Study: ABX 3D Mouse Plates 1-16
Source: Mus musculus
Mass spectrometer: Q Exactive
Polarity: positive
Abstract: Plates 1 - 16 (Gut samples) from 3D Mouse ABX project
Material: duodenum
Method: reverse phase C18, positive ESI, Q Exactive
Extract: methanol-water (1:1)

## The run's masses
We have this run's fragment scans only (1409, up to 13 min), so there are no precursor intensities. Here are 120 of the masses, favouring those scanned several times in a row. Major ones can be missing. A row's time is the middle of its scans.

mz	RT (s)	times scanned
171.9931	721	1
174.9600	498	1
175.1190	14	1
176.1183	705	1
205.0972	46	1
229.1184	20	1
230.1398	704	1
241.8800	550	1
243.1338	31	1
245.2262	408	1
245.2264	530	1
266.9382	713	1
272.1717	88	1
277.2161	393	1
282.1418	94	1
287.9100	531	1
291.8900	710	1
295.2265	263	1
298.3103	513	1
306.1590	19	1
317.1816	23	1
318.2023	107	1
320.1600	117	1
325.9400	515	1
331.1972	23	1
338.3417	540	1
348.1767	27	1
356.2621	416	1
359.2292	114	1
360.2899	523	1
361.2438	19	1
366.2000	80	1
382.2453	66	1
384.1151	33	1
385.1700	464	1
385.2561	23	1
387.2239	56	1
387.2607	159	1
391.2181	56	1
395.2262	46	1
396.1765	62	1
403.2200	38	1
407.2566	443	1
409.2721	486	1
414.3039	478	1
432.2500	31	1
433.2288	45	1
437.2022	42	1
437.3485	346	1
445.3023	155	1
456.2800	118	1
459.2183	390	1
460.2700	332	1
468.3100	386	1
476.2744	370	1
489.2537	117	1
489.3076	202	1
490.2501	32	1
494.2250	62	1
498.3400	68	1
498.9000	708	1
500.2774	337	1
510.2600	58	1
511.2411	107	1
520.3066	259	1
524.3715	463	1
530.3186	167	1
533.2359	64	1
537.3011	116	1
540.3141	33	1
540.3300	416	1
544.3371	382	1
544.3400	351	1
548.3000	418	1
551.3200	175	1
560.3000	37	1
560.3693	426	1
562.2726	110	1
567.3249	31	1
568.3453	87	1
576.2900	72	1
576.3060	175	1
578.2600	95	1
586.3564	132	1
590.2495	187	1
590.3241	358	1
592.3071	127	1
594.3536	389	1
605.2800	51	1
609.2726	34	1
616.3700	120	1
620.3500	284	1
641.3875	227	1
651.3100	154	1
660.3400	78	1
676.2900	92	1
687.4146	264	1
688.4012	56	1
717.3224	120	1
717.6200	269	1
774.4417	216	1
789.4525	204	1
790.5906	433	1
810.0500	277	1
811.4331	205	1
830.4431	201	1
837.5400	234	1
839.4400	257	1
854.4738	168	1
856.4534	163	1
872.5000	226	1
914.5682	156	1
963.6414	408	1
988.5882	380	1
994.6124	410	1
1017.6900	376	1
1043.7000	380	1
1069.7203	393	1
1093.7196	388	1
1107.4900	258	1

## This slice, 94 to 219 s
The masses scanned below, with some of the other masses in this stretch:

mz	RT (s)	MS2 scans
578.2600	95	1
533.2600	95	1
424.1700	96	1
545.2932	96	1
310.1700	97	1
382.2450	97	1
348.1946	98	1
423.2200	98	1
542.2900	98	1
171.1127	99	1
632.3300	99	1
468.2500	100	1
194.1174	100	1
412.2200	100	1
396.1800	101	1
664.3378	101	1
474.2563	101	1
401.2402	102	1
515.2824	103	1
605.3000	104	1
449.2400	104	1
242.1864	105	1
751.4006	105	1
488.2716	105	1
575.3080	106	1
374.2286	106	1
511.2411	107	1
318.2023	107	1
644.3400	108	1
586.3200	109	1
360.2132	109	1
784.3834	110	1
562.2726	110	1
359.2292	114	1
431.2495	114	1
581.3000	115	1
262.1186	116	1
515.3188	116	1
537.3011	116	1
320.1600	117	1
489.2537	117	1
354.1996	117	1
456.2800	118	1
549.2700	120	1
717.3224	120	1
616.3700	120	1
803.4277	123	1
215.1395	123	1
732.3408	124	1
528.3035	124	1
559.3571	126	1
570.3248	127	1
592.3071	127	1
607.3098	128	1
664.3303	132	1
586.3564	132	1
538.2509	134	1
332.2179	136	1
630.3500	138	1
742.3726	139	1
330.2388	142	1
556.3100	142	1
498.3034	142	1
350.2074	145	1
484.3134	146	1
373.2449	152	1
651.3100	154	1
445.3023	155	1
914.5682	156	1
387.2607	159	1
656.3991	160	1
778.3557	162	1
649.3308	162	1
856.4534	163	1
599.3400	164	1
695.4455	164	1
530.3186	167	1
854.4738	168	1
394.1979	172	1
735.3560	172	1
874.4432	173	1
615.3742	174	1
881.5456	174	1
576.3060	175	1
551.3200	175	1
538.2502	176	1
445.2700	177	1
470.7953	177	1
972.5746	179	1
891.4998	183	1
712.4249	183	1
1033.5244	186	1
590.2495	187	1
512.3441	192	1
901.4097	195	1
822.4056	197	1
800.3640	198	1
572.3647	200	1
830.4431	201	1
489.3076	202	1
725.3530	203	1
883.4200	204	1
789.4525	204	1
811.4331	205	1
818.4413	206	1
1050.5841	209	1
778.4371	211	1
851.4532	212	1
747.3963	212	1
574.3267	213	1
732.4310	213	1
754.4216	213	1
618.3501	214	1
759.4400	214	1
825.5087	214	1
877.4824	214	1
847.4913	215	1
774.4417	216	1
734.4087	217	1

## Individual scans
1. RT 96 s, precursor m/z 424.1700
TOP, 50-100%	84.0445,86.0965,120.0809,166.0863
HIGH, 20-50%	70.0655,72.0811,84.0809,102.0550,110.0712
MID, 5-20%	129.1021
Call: Likely Glu-Glu-Phe, NC(CCC(=O)O)C(=O)NC(CCC(=O)O)C(=O)NC(Cc1ccccc1)C(=O)O or a close isomer (C19H25N3O8, [M+H]+). Confidence 0.71. Class: Polypeptides.
Annotated peaks:
- 166.0863 C9H12NO2+
- 120.0809 C8H10N+
- 110.0712 C5H8N3+
- 102.0550 C4H8NO2+
- 86.0965 C5H12N+
- 84.0809 C5H10N+
- 84.0445 C4H6NO+
- 72.0811 C4H10N+
- 70.0655 C4H8N+

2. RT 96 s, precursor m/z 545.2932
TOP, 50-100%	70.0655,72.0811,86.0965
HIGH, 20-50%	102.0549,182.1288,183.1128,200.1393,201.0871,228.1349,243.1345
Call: Best ion formula, uncertain: C23H41N6O9+. Another ion of the same compound would help confirm this. Confidence 0.59.
Annotated peaks:
- 228.1349 C10H18N3O3+
- 201.0871 C8H13N2O4+
- 200.1393 C9H18N3O2+
- 183.1128 C9H15N2O2+
- 182.1288 C9H16N3O+
- 102.0549 C4H8NO2+
- 86.0965 C5H12N+
- 72.0811 C4H10N+
- 70.0655 C4H8N+

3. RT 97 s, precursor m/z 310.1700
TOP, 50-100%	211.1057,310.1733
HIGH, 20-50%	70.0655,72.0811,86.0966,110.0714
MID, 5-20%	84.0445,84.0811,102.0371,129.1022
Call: Fragments with one fitting formula: 110.0714 C5H8N3+, 86.0966 C5H12N+, 84.0811 C5H10N+, 84.0445 C4H6NO+, 72.0811 C4H10N+, 70.0655 C4H8N+. Possible markers: 110.0714 (histidine immonium), 86.0966 (leucine or isoleucine immonium), 84.0811 (lysine or pipecolate immonium).

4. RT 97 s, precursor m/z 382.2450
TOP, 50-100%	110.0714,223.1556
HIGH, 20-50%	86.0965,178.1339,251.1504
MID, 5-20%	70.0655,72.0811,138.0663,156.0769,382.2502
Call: Ion C18H32N5O4+, likely [M+H]+ of C18H31N5O4; structure open. Confidence 0.99. Class: Polypeptides.
Candidates for C18H31N5O4 [M+H]+, with the chance of each:
- CC(C)CC(NC(=O)C(CC(C)C)NC(=O)C(N)Cc1cnc[nH]1)C(=O)O, p=0.16
- CCC(C)C(NC(=O)C(CC(C)C)NC(=O)C(N)Cc1cnc[nH]1)C(=O)O, p=0.08
- CCC(C)C(NC(=O)C(NC(=O)C(N)Cc1cnc[nH]1)C(C)CC)C(=O)O, p=0.08
- CCC(C)C(NC(=O)C(N)Cc1cnc[nH]1)C(=O)NC(CC(C)C)C(=O)O, p=0.06
- other, p=0.62
Annotated peaks:
- 251.1504 C12H19N4O2+
- 223.1556 C11H19N4O+
- 178.1339 C10H16N3+
- 156.0769 C6H10N3O2+
- 138.0663 C6H8N3O+
- 110.0714 C5H8N3+
- 86.0965 C5H12N+
- 72.0811 C4H10N+
- 70.0655 C4H8N+

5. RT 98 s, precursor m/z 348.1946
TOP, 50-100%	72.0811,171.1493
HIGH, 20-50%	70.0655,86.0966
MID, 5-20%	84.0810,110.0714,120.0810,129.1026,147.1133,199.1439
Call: Tentatively Val-Val-Met, CSCCC(NC(=O)C(NC(=O)C(N)C(C)C)C(C)C)C(=O)O or a related isomer (C15H29N3O4S, [M+H]+). Confidence 0.53.
Annotated peaks:
- 199.1439 C10H19N2O2+
- 171.1493 C9H19N2O+
- 147.1133 C6H15N2O2+
- 120.0810 C8H10N+
- 110.0714 C5H8N3+
- 86.0966 C5H12N+
- 84.0810 C5H10N+
- 72.0811 C4H10N+
- 70.0655 C4H8N+

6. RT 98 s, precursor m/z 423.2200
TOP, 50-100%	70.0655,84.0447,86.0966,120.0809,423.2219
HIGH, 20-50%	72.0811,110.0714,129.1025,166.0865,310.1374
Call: Best ion formula, uncertain: C18H32N4NaO6+. Another ion of the same compound would help confirm this. Confidence 0.67.
Annotated peaks:
- 423.2219 precursor
- 310.1374 C12H21N3NaO5+
- 166.0865 C9H12NO2+
- 120.0809 C8H10N+
- 110.0714 C5H8N3+
- 86.0966 C5H12N+
- 84.0447 C4H6NO+
- 72.0811 C4H10N+
- 70.0655 C4H8N+

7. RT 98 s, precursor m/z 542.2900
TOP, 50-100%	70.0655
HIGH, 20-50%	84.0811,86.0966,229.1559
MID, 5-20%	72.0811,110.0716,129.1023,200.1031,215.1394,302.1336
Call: Fragments with one fitting formula: 110.0716 C5H8N3+, 86.0966 C5H12N+, 84.0811 C5H10N+, 72.0811 C4H10N+, 70.0655 C4H8N+. Possible markers: 86.0966 (leucine or isoleucine immonium), 84.0811 (lysine or pipecolate immonium), 70.0655 (proline immonium). Ranked ion formulas (unconfirmed): C26H44N3O7S+, score 0.12.

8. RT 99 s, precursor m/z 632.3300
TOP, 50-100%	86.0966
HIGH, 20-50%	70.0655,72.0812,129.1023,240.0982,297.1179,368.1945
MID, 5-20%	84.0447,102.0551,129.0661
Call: Fragments with one fitting formula: 129.0661 C5H9N2O2+, 102.0551 C4H8NO2+, 86.0966 C5H12N+, 84.0447 C4H6NO+, 72.0812 C4H10N+, 70.0655 C4H8N+. Possible markers: 86.0966 (leucine or isoleucine immonium), 84.0447 (glutamate or glutamine fragment), 70.0655 (proline immonium).

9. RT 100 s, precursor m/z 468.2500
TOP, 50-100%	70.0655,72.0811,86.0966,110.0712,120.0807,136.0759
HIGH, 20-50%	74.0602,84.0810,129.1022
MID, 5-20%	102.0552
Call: Best ion formula, uncertain: C26H34N3O5+. The call may need more than this one scan. Confidence 0.73.
Annotated peaks:
- 136.0759 C8H10NO+
- 120.0807 C8H10N+
- 110.0712 C5H8N3+
- 102.0552 C4H8NO2+
- 86.0966 C5H12N+
- 84.0810 C5H10N+
- 74.0602 C3H8NO+
- 72.0811 C4H10N+
- 70.0655 C4H8N+

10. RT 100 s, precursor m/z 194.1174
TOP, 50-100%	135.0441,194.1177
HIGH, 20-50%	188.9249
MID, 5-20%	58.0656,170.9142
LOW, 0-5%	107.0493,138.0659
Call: Tentatively (4-carboxyphenyl)methyl-trimethylazanium, C[N+](C)(C)Cc1ccc(C(=O)O)cc1 or a related isomer (C11H16NO2, [M]+). Confidence 0.52. Class: Benzene and substituted derivatives.
Candidates for C11H16NO2 [M]+, with the chance of each:
- (4-carboxyphenyl)methyl-trimethylazanium, C[N+](C)(C)Cc1ccc(C(=O)O)cc1, p=0.43
- (3-carboxyphenyl)methyl-trimethylazanium, C[N+](C)(C)Cc1cccc(C(=O)O)c1, p=0.03
- other, p=0.54
Annotated peaks:
- 194.1177 precursor
- 135.0441 C8H7O2+ loss of C3H9N
- 58.0656 C3H8N+

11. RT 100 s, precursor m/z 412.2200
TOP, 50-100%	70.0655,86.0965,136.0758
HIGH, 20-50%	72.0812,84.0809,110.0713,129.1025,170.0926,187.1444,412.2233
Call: Fragments with one fitting formula: 170.0926 C7H12N3O2+, 136.0758 C8H10NO+, 110.0713 C5H8N3+, 86.0965 C5H12N+, 84.0809 C5H10N+, 72.0812 C4H10N+, 70.0655 C4H8N+. Possible markers: 136.0758 (tyrosine immonium), 110.0713 (histidine immonium), 86.0965 (leucine or isoleucine immonium).

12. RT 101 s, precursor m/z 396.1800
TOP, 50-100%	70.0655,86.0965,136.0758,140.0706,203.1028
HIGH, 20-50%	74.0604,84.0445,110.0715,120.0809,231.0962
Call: Best ion formula, uncertain: C15H30N3O7S+. Another ion of the same compound would help confirm this. Confidence 0.65.
Annotated peaks:
- 231.0962 C13H15N2S+
- 203.1028 C8H15N2O4+
- 140.0706 C7H10NO2+
- 136.0758 C8H10NO+
- 120.0809 C8H10N+
- 110.0715 C5H8N3+
- 86.0965 C5H12N+
- 84.0445 C4H6NO+
- 74.0604 C3H8NO+
- 70.0655 C4H8N+

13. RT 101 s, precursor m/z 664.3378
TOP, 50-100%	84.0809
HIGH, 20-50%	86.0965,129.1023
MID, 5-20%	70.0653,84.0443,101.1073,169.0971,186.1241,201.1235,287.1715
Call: Fragments with one fitting formula: 101.1073 C5H13N2+, 86.0965 C5H12N+, 84.0809 C5H10N+, 84.0443 C4H6NO+, 70.0653 C4H8N+. Possible markers: 86.0965 (leucine or isoleucine immonium), 84.0809 (lysine or pipecolate immonium).

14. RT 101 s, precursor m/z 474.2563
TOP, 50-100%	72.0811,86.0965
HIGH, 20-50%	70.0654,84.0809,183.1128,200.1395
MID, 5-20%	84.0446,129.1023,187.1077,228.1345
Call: Ion C20H36N5O8+, likely [M+H]+ of C20H35N5O8; structure open. Confidence 0.74.
Annotated peaks:
- 228.1345 C10H18N3O3+
- 200.1395 C9H18N3O2+
- 187.1077 C8H15N2O3+
- 183.1128 C9H15N2O2+
- 86.0965 C5H12N+
- 84.0809 C5H10N+
- 84.0446 C4H6NO+
- 72.0811 C4H10N+
- 70.0654 C4H8N+

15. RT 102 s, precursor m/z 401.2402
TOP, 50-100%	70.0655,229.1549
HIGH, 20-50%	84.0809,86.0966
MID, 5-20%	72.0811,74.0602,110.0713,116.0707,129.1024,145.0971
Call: Ion C18H33N4O6+, likely [M+H]+ of C18H32N4O6; structure open. Confidence 0.74.
Annotated peaks:
- 229.1549 C11H21N2O3+
- 145.0971 C6H13N2O2+
- 116.0707 C5H10NO2+
- 110.0713 C5H8N3+
- 86.0966 C5H12N+
- 84.0809 C5H10N+
- 74.0602 C3H8NO+
- 72.0811 C4H10N+
- 70.0655 C4H8N+

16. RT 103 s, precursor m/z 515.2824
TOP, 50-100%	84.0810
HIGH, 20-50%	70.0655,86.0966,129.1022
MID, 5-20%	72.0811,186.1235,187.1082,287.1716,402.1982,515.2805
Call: Fragments with one fitting formula: 86.0966 C5H12N+, 84.0810 C5H10N+, 72.0811 C4H10N+, 70.0655 C4H8N+. Possible markers: 86.0966 (leucine or isoleucine immonium), 84.0810 (lysine or pipecolate immonium), 70.0655 (proline immonium).

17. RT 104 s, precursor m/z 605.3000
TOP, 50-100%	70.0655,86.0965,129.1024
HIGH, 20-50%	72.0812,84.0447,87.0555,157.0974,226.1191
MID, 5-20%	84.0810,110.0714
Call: Best ion formula, uncertain: C33H41N4O7+. The call may need more than this one scan. Confidence 0.63.
Annotated peaks:
- 226.1191 C10H16N3O3+
- 157.0974 C7H13N2O2+
- 110.0714 C5H8N3+
- 87.0555 C3H7N2O+
- 86.0965 C5H12N+
- 84.0810 C5H10N+
- 84.0447 C4H6NO+
- 72.0812 C4H10N+
- 70.0655 C4H8N+

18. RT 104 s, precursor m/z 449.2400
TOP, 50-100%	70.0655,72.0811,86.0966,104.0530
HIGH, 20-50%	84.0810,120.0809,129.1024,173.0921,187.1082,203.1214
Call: Best ion formula, uncertain: C22H33N4O6+. A better scan would help confirm this. Confidence 0.71.
Annotated peaks:
- 187.1082 C8H15N2O3+
- 173.0921 C7H13N2O3+
- 120.0809 C8H10N+
- 86.0966 C5H12N+
- 84.0810 C5H10N+
- 72.0811 C4H10N+
- 70.0655 C4H8N+

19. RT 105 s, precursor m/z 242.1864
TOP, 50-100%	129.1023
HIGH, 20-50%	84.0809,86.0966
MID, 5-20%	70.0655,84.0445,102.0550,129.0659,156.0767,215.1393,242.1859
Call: Tentatively isoleucyl-lysine, CCC(C)C(N)C(=O)NC(CCCCN)C(=O)O or a related isomer (C12H25N3O3, [M+H-H2O]+). Confidence 0.50. Class: Carboxylic acids and derivatives.
Candidates, with the chance of each:
- isoleucyl-lysine, CCC(C)C(N)C(=O)NC(CCCCN)C(=O)O as [M+H-H2O]+, p=0.09
- 3-(4-aminobutyl)-6-(2-methylpropyl)piperazine-2,5-dione, CC(C)CC1NC(=O)C(CCCCN)NC1=O as [M+H]+, p=0.08
- other, p=0.83
Annotated peaks:
- 242.1859 precursor
- 156.0767 C6H10N3O2+ loss of C6H14
- 129.0659 C5H9N2O2+
- 102.0550 C4H8NO2+
- 86.0966 C5H12N+
- 84.0809 C5H10N+
- 84.0445 C4H6NO+
- 70.0655 C4H8N+

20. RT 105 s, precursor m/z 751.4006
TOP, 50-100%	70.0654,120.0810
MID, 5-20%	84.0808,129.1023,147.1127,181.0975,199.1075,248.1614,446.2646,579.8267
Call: Best ion formula, uncertain: C34H55N8O11+. Confidence 0.59.
Annotated peaks:
- 446.2646 C24H36N3O5+
- 199.1075 C9H15N2O3+
- 181.0975 C9H13N2O2+
- 147.1127 C6H15N2O2+
- 120.0810 C8H10N+
- 84.0808 C5H10N+
- 70.0654 C4H8N+

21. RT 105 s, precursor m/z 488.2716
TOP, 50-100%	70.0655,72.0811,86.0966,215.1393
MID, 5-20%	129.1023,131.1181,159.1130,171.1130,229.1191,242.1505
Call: Best ion formula, uncertain: C21H38N5O8+. Confidence 0.68.
Annotated peaks:
- 242.1505 C11H20N3O3+
- 229.1191 C10H17N2O4+
- 215.1393 C10H19N2O3+
- 171.1130 C8H15N2O2+
- 159.1130 C7H15N2O2+
- 131.1181 C6H15N2O+
- 86.0966 C5H12N+
- 72.0811 C4H10N+
- 70.0655 C4H8N+

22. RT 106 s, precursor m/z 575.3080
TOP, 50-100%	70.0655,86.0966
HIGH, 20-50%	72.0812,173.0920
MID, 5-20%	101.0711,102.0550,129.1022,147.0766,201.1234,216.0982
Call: Fragments with one fitting formula: 173.0920 C7H13N2O3+, 147.0766 C5H11N2O3+, 102.0550 C4H8NO2+, 101.0711 C4H9N2O+, 86.0966 C5H12N+, 72.0812 C4H10N+, 70.0655 C4H8N+. Possible markers: 86.0966 (leucine or isoleucine immonium), 70.0655 (proline immonium). Ranked ion formulas (unconfirmed): C29H43N4O8+, score 0.13.

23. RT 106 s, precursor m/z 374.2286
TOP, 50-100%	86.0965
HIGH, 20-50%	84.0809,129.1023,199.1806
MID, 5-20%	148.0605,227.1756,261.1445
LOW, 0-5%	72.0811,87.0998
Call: Tentatively Ile-Ile-Glu, CCC(C)C(N)C(=O)NC(C(=O)NC(CCC(=O)O)C(=O)O)C(C)CC or a related isomer (C17H31N3O6, [M+H]+). Confidence 0.51.
Candidates for C17H31N3O6 [M+H]+, with the chance of each:
- Ile-Ile-Glu, CCC(C)C(N)C(=O)NC(C(=O)NC(CCC(=O)O)C(=O)O)C(C)CC, p=0.16
- Leu-Leu-Glu, CC(C)CC(N)C(=O)NC(CC(C)C)C(=O)NC(CCC(=O)O)C(=O)O, p=0.10
- Ile-Leu-Glu, CCC(C)C(N)C(=O)NC(CC(C)C)C(=O)NC(CCC(=O)O)C(=O)O, p=0.07
- Leu-Ile-Glu, CCC(C)C(NC(=O)C(N)CC(C)C)C(=O)NC(CCC(=O)O)C(=O)O, p=0.05
- other, p=0.62
Annotated peaks:
- 261.1445 C11H21N2O5+
- 227.1756 C12H23N2O2+
- 199.1806 C11H23N2O+
- 148.0605 C5H10NO4+
- 86.0965 C5H12N+
- 84.0809 C5H10N+
- 72.0811 C4H10N+

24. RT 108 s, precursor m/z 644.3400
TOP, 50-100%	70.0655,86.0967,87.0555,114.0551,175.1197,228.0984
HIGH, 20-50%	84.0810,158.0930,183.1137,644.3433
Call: Ion C26H46N9O10+, likely [M+H]+ of C26H45N9O10; structure open. Confidence 0.75.
Annotated peaks:
- 644.3433 precursor
- 183.1137 C9H15N2O2+
- 175.1197 C6H15N4O2+
- 158.0930 C6H12N3O2+
- 114.0551 C5H8NO2+
- 87.0555 C3H7N2O+
- 86.0967 C5H12N+
- 84.0810 C5H10N+
- 70.0655 C4H8N+

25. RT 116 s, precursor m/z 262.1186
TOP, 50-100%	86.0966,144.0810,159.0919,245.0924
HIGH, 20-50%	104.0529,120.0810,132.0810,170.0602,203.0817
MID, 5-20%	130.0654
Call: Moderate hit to Trp-gly, OC(=O)CNC(=O)C(N)Cc1c[nH]c2ccccc12; C13H15N3O3 as [M+H]+. The formula is firmer than the structure. (Organic acids and derivatives / Carboxylic acids and derivatives).
Annotated peaks:
- 245.0924 C13H13N2O3+ loss of NH3
- 203.0817 C11H11N2O2+ loss of C2H5NO
- 170.0602 C11H8NO+ loss of C2H8N2O2
- 159.0919 C10H11N2+
- 144.0810 C10H10N+
- 132.0810 C9H10N+
- 130.0654 C9H8N+

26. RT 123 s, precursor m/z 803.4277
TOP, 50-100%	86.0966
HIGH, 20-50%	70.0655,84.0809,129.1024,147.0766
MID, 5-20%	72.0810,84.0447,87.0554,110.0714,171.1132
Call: Fragments with one fitting formula: 171.1132 C8H15N2O2+, 147.0766 C5H11N2O3+, 110.0714 C5H8N3+, 87.0554 C3H7N2O+, 86.0966 C5H12N+, 84.0809 C5H10N+, 84.0447 C4H6NO+, 72.0810 C4H10N+, 70.0655 C4H8N+. Possible markers: 86.0966 (leucine or isoleucine immonium), 84.0809 (lysine or pipecolate immonium), 70.0655 (proline immonium).

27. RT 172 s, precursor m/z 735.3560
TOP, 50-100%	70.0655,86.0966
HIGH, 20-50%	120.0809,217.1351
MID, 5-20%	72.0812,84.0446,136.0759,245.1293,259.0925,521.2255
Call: Fragments with one fitting formula: 136.0759 C8H10NO+, 120.0809 C8H10N+, 86.0966 C5H12N+, 84.0446 C4H6NO+, 72.0812 C4H10N+, 70.0655 C4H8N+. Possible markers: 120.0809 (phenylalanine immonium), 86.0966 (leucine or isoleucine immonium), 70.0655 (proline immonium).

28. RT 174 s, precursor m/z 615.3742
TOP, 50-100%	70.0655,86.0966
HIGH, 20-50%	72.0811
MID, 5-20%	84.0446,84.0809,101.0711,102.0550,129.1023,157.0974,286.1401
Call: Fragments with one fitting formula: 157.0974 C7H13N2O2+, 102.0550 C4H8NO2+, 101.0711 C4H9N2O+, 86.0966 C5H12N+, 84.0809 C5H10N+, 84.0446 C4H6NO+, 72.0811 C4H10N+, 70.0655 C4H8N+. Possible markers: 86.0966 (leucine or isoleucine immonium), 70.0655 (proline immonium).

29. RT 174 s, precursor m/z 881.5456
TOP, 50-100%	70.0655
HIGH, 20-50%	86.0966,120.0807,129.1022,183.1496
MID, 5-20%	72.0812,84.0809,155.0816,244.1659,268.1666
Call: Fragments with one fitting formula: 155.0816 C7H11N2O2+, 120.0807 C8H10N+, 86.0966 C5H12N+, 84.0809 C5H10N+, 72.0812 C4H10N+, 70.0655 C4H8N+. Possible markers: 120.0807 (phenylalanine immonium), 86.0966 (leucine or isoleucine immonium), 70.0655 (proline immonium).

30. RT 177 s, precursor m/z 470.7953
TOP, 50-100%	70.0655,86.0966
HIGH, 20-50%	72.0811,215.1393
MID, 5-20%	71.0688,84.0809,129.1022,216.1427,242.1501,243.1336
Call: Fragments with one fitting formula: 86.0966 C5H12N+, 84.0809 C5H10N+, 72.0811 C4H10N+, 70.0655 C4H8N+. Possible markers: 86.0966 (leucine or isoleucine immonium), 84.0809 (lysine or pipecolate immonium), 70.0655 (proline immonium).

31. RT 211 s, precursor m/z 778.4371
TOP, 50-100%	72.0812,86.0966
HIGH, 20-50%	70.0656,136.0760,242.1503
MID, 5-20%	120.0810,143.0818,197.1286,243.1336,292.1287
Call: Best ion formula, uncertain: C37H60N7O11+. Confidence 0.60.
Annotated peaks:
- 292.1287 C14H18N3O4+
- 243.1336 C11H19N2O4+
- 242.1503 C11H20N3O3+
- 197.1286 C10H17N2O2+
- 143.0818 C6H11N2O2+
- 136.0760 C8H10NO+
- 120.0810 C8H10N+
- 86.0966 C5H12N+
- 72.0812 C4H10N+
- 70.0656 C4H8N+

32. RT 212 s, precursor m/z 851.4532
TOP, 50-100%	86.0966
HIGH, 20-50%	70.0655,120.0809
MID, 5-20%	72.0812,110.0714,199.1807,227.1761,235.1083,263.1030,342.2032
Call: Fragments with one fitting formula: 120.0809 C8H10N+, 110.0714 C5H8N3+, 86.0966 C5H12N+, 72.0812 C4H10N+, 70.0655 C4H8N+. Possible markers: 120.0809 (phenylalanine immonium), 86.0966 (leucine or isoleucine immonium), 70.0655 (proline immonium).

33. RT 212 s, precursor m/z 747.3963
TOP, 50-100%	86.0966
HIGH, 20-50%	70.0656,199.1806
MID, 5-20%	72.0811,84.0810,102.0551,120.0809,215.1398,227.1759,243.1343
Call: Fragments with one fitting formula: 120.0809 C8H10N+, 102.0551 C4H8NO2+, 86.0966 C5H12N+, 84.0810 C5H10N+, 72.0811 C4H10N+, 70.0656 C4H8N+. Possible markers: 86.0966 (leucine or isoleucine immonium), 70.0656 (proline immonium).

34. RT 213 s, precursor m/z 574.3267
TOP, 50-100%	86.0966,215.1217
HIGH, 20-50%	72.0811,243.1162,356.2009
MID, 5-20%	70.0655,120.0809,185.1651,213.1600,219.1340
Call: Best ion formula, uncertain: C26H48N5O7S+. Confidence 0.76.
Annotated peaks:
- 356.2009 C17H30N3O3S+
- 219.1340 C9H19N2O4+
- 215.1217 C10H19N2OS+
- 213.1600 C11H21N2O2+
- 185.1651 C10H21N2O+
- 120.0809 C8H10N+
- 86.0966 C5H12N+
- 72.0811 C4H10N+
- 70.0655 C4H8N+

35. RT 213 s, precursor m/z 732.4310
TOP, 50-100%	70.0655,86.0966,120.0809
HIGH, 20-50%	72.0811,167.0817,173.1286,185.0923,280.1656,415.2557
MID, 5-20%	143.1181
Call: Ion C36H58N7O9+, likely [M+H]+ of C36H57N7O9; structure open. A better scan would help confirm this. Confidence 0.86.
Annotated peaks:
- 415.2557 C19H35N4O6+
- 280.1656 C14H22N3O3+
- 185.0923 C8H13N2O3+
- 173.1286 C8H17N2O2+
- 167.0817 C8H11N2O2+
- 143.1181 C7H15N2O+
- 120.0809 C8H10N+
- 86.0966 C5H12N+
- 72.0811 C4H10N+
- 70.0655 C4H8N+

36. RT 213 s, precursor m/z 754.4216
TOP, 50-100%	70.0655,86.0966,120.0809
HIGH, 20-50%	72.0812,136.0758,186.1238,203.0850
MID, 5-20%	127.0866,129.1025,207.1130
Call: Fragments with one fitting formula: 136.0758 C8H10NO+, 127.0866 C6H11N2O+, 120.0809 C8H10N+, 86.0966 C5H12N+, 72.0812 C4H10N+, 70.0655 C4H8N+. Possible markers: 136.0758 (tyrosine immonium), 120.0809 (phenylalanine immonium), 86.0966 (leucine or isoleucine immonium). Ranked ion formulas (unconfirmed): C48H56N3O5+, score 0.08.

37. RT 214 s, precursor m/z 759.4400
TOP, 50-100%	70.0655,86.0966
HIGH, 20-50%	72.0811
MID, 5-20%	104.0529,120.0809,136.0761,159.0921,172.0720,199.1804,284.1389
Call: Best ion formula, uncertain: C37H59N8O9+. Another ion of the same compound would help confirm this. Confidence 0.58.
Annotated peaks:
- 284.1389 C16H18N3O2+
- 199.1804 C11H23N2O+
- 172.0720 C6H10N3O3+
- 159.0921 C10H11N2+
- 136.0761 C8H10NO+
- 120.0809 C8H10N+
- 86.0966 C5H12N+
- 72.0811 C4H10N+
- 70.0655 C4H8N+

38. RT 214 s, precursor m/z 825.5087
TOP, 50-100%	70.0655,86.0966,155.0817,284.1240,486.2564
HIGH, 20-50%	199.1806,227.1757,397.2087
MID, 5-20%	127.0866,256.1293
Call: Best ion formula, uncertain: C39H69N8O11+. Confidence 0.77.
Annotated peaks:
- 486.2564 C21H36N5O8+
- 284.1240 C12H18N3O5+
- 256.1293 C11H18N3O4+
- 227.1757 C12H23N2O2+
- 199.1806 C11H23N2O+
- 155.0817 C7H11N2O2+
- 127.0866 C6H11N2O+
- 86.0966 C5H12N+
- 70.0655 C4H8N+

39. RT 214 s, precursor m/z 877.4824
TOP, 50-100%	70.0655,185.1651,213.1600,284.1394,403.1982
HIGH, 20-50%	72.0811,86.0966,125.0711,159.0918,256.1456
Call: Likely Spinorphin, CC(C)CC(N)C(=O)NC(C(=O)NC(C(=O)NC(Cc1ccc(O)cc1)C(=O)N1CCCC1C(=O)NC(Cc1c[nH]c2ccccc12)C(=O)NC(C(=O)O)C(C)O)C(C)C)C(C)C or a close isomer (C45H64N8O10, [M+H]+). Confidence 0.72. Class: Polypeptides.
Annotated peaks:
- 284.1394 C16H18N3O2+
- 256.1456 C15H18N3O+
- 213.1600 C11H21N2O2+
- 185.1651 C10H21N2O+
- 159.0918 C10H11N2+
- 125.0711 C6H9N2O+
- 86.0966 C5H12N+
- 72.0811 C4H10N+
- 70.0655 C4H8N+

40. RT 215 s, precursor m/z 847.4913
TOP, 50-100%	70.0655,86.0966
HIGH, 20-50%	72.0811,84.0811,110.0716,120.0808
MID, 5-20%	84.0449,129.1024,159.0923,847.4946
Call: Best ion formula, uncertain: C39H68N8NaO11+. Another ion of the same compound would help confirm this. Confidence 0.75.
Annotated peaks:
- 847.4946 precursor
- 159.0923 C10H11N2+
- 120.0808 C8H10N+
- 110.0716 C5H8N3+
- 86.0966 C5H12N+
- 84.0811 C5H10N+
- 84.0449 C4H6NO+
- 72.0811 C4H10N+
- 70.0655 C4H8N+

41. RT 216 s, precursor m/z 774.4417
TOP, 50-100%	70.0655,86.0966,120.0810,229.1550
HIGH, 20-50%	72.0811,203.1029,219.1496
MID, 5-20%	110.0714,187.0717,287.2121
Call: Ion C38H60N7O10+, likely [M+H]+ of C38H59N7O10; structure open. Confidence 0.87.
Annotated peaks:
- 287.2121 C18H27N2O+
- 229.1550 C11H21N2O3+
- 219.1496 C13H19N2O+
- 203.1029 C8H15N2O4+
- 187.0717 C7H11N2O4+
- 120.0810 C8H10N+
- 110.0714 C5H8N3+
- 86.0966 C5H12N+
- 72.0811 C4H10N+
- 70.0655 C4H8N+

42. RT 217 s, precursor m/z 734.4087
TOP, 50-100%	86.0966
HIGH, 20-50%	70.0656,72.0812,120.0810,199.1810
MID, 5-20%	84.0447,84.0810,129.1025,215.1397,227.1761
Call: Fragments with one fitting formula: 120.0810 C8H10N+, 86.0966 C5H12N+, 84.0810 C5H10N+, 84.0447 C4H6NO+, 72.0812 C4H10N+, 70.0656 C4H8N+. Possible markers: 120.0810 (phenylalanine immonium), 86.0966 (leucine or isoleucine immonium), 70.0656 (proline immonium).

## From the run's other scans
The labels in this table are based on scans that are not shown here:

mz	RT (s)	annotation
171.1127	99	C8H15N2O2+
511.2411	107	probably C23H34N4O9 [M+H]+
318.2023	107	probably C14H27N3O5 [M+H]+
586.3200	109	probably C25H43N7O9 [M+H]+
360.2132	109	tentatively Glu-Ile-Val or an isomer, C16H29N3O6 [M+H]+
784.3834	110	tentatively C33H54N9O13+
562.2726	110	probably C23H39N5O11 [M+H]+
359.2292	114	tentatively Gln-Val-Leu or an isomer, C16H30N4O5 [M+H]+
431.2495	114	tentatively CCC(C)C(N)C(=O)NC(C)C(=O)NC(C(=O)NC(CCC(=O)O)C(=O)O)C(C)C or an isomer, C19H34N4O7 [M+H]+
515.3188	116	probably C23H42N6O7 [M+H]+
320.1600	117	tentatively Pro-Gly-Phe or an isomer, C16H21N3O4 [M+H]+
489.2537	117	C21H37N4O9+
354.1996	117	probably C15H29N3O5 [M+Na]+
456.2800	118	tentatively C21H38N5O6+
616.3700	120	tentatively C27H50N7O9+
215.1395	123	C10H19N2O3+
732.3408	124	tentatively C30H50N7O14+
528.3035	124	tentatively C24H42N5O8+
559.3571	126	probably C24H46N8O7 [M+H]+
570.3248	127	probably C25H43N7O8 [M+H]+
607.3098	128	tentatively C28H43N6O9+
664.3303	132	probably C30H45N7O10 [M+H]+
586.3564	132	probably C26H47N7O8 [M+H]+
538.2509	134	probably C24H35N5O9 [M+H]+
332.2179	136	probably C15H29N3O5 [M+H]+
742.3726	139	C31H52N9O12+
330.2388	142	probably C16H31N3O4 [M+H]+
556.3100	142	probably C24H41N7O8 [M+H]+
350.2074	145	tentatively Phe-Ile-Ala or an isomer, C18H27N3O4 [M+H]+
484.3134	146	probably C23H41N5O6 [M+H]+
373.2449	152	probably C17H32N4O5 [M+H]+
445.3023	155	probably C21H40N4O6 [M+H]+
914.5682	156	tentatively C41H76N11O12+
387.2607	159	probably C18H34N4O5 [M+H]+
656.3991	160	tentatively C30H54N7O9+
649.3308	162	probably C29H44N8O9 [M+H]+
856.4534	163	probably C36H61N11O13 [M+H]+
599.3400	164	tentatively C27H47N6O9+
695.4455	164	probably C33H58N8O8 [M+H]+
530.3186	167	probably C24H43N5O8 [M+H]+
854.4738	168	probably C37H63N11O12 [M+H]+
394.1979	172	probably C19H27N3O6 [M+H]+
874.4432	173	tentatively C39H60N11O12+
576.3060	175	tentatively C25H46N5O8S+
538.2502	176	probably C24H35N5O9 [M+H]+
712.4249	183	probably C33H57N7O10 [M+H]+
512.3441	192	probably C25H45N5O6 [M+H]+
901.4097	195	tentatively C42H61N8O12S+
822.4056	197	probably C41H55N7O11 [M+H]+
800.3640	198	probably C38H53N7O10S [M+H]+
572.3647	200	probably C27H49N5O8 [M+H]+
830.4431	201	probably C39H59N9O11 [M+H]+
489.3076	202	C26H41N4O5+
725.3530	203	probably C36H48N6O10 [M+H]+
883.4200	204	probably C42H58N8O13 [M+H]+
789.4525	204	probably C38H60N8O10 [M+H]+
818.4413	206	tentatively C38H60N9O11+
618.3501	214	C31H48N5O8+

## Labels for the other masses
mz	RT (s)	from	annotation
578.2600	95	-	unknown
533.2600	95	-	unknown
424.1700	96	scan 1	likely Glu-Glu-Phe or an isomer, C19H25N3O8 [M+H]+
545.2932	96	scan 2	tentatively C23H41N6O9+
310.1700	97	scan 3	unknown
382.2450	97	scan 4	probably C18H31N5O4 [M+H]+
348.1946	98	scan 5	tentatively Val-Val-Met or an isomer, C15H29N3O4S [M+H]+
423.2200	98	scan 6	tentatively C18H32N4NaO6+
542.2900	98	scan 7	unknown
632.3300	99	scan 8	unknown
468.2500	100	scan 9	tentatively C26H34N3O5+
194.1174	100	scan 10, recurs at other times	tentatively (4-carboxyphenyl)methyl-trimethylazanium or an isomer, C11H16NO2 [M]+, usually a lab contaminant (perhaps background, or a peak's tail)
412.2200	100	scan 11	unknown
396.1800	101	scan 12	tentatively C15H30N3O7S+
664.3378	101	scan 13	unknown
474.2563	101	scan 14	probably C20H35N5O8 [M+H]+
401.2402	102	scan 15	probably C18H32N4O6 [M+H]+
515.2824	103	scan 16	unknown
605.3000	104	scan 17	tentatively C33H41N4O7+
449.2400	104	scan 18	tentatively C22H33N4O6+
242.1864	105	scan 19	tentatively isoleucyl-lysine or an isomer, C12H25N3O3 [M+H-H2O]+
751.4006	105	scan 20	tentatively C34H55N8O11+
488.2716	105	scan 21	tentatively C21H38N5O8+
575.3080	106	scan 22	unknown
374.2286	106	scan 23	tentatively Ile-Ile-Glu or an isomer, C17H31N3O6 [M+H]+
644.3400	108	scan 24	probably C26H45N9O10 [M+H]+
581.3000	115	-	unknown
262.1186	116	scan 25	tentatively Trp-gly or an isomer, C13H15N3O3 [M+H]+
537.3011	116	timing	probably [M+Na]+ of the molecule that gives 515.3188 (C23H42N6O7)
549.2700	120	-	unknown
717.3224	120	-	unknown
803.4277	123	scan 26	unknown
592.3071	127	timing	probably [M+Na]+ of the molecule that gives 570.3248 (C25H43N7O8)
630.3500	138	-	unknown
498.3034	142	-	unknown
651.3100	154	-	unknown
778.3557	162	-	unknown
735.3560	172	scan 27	unknown
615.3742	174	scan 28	unknown
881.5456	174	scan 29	unknown
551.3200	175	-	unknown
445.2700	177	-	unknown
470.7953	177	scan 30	unknown
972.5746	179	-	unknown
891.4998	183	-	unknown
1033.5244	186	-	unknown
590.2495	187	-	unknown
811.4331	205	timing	probably [M+Na]+ of the molecule that gives 789.4525 (C38H60N8O10)
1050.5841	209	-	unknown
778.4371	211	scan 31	tentatively C37H60N7O11+
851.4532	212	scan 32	unknown
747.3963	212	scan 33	unknown
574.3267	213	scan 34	tentatively C26H48N5O7S+
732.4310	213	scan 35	probably C36H57N7O9 [M+H]+
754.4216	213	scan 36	unknown
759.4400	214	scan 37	tentatively C37H59N8O9+
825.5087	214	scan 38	tentatively C39H69N8O11+
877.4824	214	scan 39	likely Spinorphin or an isomer, C45H64N8O10 [M+H]+
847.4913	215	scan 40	tentatively C39H68N8NaO11+
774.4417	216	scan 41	probably C38H59N7O10 [M+H]+
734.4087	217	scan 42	unknown

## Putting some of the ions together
- At 116 s, 2 masses probably come from one molecule, C23H42N6O7: 515.3188 [M+H]+ and 537.3011 [M+Na]+.
- At 127 s, 2 masses probably come from one molecule, C25H43N7O8: 570.3248 [M+H]+ and 592.3071 [M+Na]+.
- At 204 s, 2 masses probably come from one molecule, C38H60N8O10: 789.4525 [M+H]+ and 811.4331 [M+Na]+.